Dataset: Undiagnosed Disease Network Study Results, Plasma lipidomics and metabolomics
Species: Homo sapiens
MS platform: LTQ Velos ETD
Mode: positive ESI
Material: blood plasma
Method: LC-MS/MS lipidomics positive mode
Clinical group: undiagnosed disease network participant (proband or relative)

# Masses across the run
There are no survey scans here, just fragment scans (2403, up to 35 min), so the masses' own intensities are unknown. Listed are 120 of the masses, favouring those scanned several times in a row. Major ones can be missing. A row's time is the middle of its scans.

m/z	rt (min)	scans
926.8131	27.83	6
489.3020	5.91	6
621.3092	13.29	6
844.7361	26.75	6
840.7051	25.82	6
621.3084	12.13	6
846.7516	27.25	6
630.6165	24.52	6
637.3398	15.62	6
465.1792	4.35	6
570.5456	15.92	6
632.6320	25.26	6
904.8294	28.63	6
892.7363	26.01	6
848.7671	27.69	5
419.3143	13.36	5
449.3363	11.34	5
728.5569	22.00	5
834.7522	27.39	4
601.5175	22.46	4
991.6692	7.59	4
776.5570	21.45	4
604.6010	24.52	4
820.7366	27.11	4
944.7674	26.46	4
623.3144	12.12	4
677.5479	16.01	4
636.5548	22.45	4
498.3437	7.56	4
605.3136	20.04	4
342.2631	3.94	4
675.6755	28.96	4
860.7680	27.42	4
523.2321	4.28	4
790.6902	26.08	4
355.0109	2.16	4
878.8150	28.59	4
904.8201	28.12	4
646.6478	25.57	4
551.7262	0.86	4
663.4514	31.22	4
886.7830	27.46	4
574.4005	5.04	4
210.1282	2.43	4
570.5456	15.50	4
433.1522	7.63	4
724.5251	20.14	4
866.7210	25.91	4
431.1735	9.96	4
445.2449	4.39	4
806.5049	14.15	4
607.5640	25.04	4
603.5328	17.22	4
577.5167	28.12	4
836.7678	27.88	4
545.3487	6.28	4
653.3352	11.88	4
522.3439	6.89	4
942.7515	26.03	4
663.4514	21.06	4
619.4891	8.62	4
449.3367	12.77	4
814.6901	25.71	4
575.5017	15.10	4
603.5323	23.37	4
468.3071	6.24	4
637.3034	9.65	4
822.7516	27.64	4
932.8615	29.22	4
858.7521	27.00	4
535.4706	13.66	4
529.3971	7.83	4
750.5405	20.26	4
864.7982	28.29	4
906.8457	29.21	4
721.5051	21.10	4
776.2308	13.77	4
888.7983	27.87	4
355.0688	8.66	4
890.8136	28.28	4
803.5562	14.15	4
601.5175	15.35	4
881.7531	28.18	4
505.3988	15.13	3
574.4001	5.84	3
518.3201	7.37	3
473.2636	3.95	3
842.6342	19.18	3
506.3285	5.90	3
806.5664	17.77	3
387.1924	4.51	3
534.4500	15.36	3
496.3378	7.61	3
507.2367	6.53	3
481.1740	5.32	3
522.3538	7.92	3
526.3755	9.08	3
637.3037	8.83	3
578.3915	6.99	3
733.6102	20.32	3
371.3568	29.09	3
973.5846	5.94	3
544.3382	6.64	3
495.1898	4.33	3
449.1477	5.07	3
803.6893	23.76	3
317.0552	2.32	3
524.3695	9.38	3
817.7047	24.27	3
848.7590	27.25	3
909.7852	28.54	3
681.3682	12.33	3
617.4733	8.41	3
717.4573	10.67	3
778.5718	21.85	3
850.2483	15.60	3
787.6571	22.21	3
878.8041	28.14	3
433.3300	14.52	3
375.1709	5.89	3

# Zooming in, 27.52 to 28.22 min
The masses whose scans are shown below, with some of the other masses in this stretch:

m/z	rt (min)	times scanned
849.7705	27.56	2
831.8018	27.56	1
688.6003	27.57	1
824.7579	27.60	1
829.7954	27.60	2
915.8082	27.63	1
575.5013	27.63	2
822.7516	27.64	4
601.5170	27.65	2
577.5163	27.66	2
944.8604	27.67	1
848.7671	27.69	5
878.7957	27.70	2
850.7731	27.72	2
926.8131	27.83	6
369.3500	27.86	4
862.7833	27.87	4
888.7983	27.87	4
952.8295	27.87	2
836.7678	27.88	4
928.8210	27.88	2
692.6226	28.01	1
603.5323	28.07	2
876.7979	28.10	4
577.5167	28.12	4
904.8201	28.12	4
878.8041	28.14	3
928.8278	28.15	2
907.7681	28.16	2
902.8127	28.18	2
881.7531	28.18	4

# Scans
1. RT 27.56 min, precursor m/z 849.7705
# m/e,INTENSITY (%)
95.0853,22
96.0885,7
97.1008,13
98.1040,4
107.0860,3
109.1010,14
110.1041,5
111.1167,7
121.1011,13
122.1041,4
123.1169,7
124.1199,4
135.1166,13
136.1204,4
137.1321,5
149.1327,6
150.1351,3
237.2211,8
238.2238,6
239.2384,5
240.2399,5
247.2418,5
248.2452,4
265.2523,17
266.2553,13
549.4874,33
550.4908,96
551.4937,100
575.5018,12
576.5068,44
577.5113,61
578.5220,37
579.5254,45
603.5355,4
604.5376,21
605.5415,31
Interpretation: Ion formula C53H102NO6+; adduct and structure open. The selected precursor is its M+1 isotope peak.

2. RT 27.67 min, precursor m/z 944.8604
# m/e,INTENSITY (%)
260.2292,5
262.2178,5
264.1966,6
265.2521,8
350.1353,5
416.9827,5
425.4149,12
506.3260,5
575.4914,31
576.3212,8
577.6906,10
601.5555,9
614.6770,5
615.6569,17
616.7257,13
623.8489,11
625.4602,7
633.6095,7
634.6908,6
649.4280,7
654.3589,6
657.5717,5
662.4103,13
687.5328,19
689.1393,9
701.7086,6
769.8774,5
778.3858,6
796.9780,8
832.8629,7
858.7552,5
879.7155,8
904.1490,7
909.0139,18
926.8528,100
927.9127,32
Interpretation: Ion formula C60H114NO6+; adduct and structure open. Class: Glycerolipids.
Annotated peaks:
  m/z 926.8528 C60H112NO5+ (loss of H2O)
  m/z 858.7552 C54H100NO6+ (loss of C6H14)
  m/z 832.8629 C59H110N+ (loss of CH4O6)
  m/z 601.5555 C40H73O3+
  m/z 575.4914 C36H65NO4+•
  m/z 425.4149 C31H53+
  m/z 265.2521 C18H33O+

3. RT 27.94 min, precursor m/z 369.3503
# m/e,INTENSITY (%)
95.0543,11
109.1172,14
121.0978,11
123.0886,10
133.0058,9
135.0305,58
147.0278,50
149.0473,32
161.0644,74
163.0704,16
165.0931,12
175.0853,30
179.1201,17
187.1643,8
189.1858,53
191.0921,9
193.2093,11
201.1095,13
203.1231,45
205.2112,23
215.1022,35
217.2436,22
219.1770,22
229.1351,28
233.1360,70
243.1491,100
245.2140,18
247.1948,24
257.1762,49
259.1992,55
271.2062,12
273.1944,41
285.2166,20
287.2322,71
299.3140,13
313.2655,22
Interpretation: Ion formula C27H45+; adduct and structure open. This scan alone may not settle the call. Some main peaks are unassigned, so the spectrum may be mixed.

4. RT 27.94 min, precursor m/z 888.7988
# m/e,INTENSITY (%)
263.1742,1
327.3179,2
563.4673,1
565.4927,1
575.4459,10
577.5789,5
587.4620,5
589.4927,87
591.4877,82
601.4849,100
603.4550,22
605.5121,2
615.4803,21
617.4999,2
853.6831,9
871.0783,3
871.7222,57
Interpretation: Tentative composition C56H106NO6+. Some main peaks are unassigned, so the spectrum may be mixed.

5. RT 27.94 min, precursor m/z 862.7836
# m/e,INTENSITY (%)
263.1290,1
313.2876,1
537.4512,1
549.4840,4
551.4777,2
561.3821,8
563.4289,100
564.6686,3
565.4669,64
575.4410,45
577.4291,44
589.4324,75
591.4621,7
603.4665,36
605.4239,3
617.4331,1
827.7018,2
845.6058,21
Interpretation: Ion formula C54H104NO6+; adduct and structure open. This scan alone may not settle the call. Some main peaks are unassigned, so the spectrum may be mixed.

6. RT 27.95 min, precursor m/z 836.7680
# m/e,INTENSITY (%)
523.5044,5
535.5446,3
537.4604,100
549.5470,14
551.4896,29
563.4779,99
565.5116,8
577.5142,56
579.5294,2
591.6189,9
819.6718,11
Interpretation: Tentative composition C52H102NO6+. Some main peaks are unassigned, so the spectrum may be mixed.

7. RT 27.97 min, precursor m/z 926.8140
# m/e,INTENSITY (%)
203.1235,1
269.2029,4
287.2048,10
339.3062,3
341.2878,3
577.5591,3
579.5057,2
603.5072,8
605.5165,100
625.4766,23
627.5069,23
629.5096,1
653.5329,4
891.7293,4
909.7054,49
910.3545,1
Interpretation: Tentative composition C59H108NO6+.

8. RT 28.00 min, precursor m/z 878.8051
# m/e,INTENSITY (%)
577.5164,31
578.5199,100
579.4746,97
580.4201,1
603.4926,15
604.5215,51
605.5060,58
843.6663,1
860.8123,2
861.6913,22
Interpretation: Tentative composition C55H106NO6+. The selected precursor is its M+2 isotope peak.

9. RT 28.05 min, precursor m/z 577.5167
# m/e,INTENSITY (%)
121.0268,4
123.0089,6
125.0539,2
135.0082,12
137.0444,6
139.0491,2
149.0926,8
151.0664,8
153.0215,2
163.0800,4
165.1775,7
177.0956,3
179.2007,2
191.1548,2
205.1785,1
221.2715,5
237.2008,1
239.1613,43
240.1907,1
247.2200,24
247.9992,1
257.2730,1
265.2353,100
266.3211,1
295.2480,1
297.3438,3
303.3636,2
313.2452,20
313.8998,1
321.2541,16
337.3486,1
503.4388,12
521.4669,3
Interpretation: Ion formula C37H69O4+; adduct and structure open. This scan alone may not settle the call. Some main peaks are unassigned, so the spectrum may be mixed.

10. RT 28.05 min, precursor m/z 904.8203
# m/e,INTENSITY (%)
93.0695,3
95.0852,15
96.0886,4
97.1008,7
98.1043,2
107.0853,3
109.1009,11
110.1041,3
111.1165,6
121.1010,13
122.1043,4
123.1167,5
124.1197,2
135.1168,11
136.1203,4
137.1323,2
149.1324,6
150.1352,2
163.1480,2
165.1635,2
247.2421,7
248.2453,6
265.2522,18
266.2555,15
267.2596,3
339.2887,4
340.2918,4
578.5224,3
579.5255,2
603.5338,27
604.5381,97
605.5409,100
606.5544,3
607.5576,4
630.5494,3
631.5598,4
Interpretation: Tentative composition C57H108NO6+. The selected precursor is its M+2 isotope peak.

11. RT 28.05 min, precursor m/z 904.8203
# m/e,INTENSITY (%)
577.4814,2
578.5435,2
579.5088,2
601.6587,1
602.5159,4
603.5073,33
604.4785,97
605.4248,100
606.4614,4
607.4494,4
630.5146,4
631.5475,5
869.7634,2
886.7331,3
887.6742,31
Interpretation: Tentative composition C57H108NO6+. The selected precursor is its M+2 isotope peak.

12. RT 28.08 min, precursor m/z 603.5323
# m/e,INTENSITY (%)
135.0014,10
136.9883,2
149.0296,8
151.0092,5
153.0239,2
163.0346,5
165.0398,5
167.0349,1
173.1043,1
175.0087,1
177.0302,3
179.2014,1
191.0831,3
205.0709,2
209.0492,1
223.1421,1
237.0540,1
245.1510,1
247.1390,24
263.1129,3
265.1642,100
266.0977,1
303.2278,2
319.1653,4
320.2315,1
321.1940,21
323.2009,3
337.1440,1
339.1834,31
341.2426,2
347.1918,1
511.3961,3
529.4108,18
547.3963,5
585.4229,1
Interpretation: Tentative composition C39H71O4+. This scan alone may not settle the call. Some main peaks are unassigned, so the spectrum may be mixed.

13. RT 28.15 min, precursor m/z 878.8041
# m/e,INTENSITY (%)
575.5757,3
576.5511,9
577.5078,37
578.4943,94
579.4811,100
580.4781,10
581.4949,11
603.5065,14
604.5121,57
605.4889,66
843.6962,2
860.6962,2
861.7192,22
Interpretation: Tentative composition C55H106NO6+. The selected precursor is its M+2 isotope peak.

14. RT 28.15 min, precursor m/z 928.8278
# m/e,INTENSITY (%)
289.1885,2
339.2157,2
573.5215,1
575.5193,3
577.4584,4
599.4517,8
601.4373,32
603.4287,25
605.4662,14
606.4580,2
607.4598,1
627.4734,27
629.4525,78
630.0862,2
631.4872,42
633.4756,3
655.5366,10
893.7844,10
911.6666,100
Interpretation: Ion formula C59H110NO6+; adduct and structure open. This scan alone may not settle the call. Some main peaks are unassigned, so the spectrum may be mixed.

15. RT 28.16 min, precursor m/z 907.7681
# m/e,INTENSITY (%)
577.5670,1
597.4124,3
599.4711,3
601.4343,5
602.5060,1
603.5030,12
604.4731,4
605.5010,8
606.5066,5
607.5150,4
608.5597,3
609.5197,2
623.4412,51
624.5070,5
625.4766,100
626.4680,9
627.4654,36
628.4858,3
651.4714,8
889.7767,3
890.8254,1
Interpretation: Ion formula C57H104NaO6+; adduct and structure open. This scan alone may not settle the call.

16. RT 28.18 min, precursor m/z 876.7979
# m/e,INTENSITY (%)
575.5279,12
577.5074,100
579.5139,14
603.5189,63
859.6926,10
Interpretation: Tentative composition C55H106NO6+.
Annotated peaks:
  m/z 577.5074 C36H67NO4+•
  m/z 575.5279 C37H69NO3+•

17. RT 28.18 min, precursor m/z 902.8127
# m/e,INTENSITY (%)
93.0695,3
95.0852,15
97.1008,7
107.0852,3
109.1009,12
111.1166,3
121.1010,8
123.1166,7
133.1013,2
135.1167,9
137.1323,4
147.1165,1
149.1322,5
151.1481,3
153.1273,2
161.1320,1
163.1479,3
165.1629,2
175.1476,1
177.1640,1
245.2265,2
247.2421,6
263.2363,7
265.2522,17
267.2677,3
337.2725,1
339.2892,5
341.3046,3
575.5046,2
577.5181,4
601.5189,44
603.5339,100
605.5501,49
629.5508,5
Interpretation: [M+NH4]+ of TG 54:3, C57H104O6 (rule-based lipid annotation). Sum composition; the individual chains are not resolved.
Annotated peaks:
  m/z 629.5508 C41H73O4+
  m/z 605.5501 C39H73O4+
  m/z 603.5339 C39H71O4+
  m/z 601.5189 C39H69O4+
  m/z 577.5181 C37H69O4+
  m/z 339.2892 C21H39O3+
  m/z 265.2522 C18H33O+
  m/z 263.2363 C18H31O+
  m/z 247.2421 C18H31+
  m/z 149.1322 C11H17+
  m/z 137.1323 C10H17+
  m/z 135.1167 C10H15+
  m/z 123.1166 C9H15+
  m/z 121.1010 C9H13+
  m/z 109.1009 C8H13+
  m/z 97.1008 C7H13+
  m/z 95.0852 C7H11+

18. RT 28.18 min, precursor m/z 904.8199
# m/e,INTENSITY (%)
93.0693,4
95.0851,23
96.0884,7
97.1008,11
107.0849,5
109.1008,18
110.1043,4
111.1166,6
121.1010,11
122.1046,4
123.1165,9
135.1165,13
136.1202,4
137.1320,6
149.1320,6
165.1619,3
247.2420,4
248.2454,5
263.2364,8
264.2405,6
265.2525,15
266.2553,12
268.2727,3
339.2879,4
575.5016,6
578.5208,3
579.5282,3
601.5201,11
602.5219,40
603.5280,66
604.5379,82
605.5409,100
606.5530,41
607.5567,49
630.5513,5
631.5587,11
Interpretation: Ion formula C57H108NO6+; adduct and structure open. The selected precursor is its M+2 isotope peak.

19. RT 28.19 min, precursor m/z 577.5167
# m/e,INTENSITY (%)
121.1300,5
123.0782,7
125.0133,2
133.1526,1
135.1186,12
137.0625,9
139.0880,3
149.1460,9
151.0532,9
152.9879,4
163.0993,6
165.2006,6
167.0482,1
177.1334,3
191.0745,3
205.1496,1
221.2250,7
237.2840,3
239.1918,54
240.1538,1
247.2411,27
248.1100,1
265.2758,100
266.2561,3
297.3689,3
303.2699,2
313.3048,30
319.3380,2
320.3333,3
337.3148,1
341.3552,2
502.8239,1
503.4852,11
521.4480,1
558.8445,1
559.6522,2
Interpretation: Tentative composition C37H69O4+. Some main peaks are unassigned, so the spectrum may be mixed.

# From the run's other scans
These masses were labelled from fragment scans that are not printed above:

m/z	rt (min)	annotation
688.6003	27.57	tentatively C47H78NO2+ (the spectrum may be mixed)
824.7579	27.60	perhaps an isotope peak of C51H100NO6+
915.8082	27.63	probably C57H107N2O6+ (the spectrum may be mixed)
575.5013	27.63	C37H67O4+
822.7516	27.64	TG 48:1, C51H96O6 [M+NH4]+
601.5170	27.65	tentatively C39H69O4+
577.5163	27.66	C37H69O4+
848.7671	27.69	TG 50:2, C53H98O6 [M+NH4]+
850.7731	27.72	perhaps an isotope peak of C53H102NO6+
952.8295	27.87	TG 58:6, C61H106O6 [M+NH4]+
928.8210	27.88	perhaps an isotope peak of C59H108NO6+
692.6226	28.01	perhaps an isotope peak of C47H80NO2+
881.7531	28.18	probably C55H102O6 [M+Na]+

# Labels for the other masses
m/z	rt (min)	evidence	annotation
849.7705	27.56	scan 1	perhaps an isotope peak of C53H102NO6+
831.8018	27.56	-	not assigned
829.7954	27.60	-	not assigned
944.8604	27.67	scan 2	C60H114NO6+
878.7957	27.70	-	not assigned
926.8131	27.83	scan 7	tentatively C59H108NO6+
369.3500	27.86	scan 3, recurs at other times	probably C27H45+ (the spectrum may be mixed) (perhaps background, or a peak's tail)
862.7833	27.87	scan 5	probably C54H104NO6+ (the spectrum may be mixed)
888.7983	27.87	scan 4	tentatively C56H106NO6+ (the spectrum may be mixed)
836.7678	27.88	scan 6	tentatively C52H102NO6+ (the spectrum may be mixed)
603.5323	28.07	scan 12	tentatively C39H71O4+ (the spectrum may be mixed)
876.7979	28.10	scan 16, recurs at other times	tentatively C55H106NO6+ (perhaps background, or a peak's tail)
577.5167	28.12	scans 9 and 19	probably C37H69O4+ (the spectrum may be mixed)
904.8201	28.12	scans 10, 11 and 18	perhaps an isotope peak of C57H108NO6+
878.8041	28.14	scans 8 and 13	perhaps an isotope peak of C55H106NO6+
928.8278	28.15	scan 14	probably C59H110NO6+ (the spectrum may be mixed)
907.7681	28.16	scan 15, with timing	probably [M+Na]+ of the molecule that gives 902.8127 (TG 54:3)
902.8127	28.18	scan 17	TG 54:3, C57H104O6 [M+NH4]+

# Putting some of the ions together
- At 28.18 min, 2 masses probably come from one molecule, TG 54:3 (C57H104O6): 902.8127 [M+NH4]+ and 907.7681 [M+Na]+.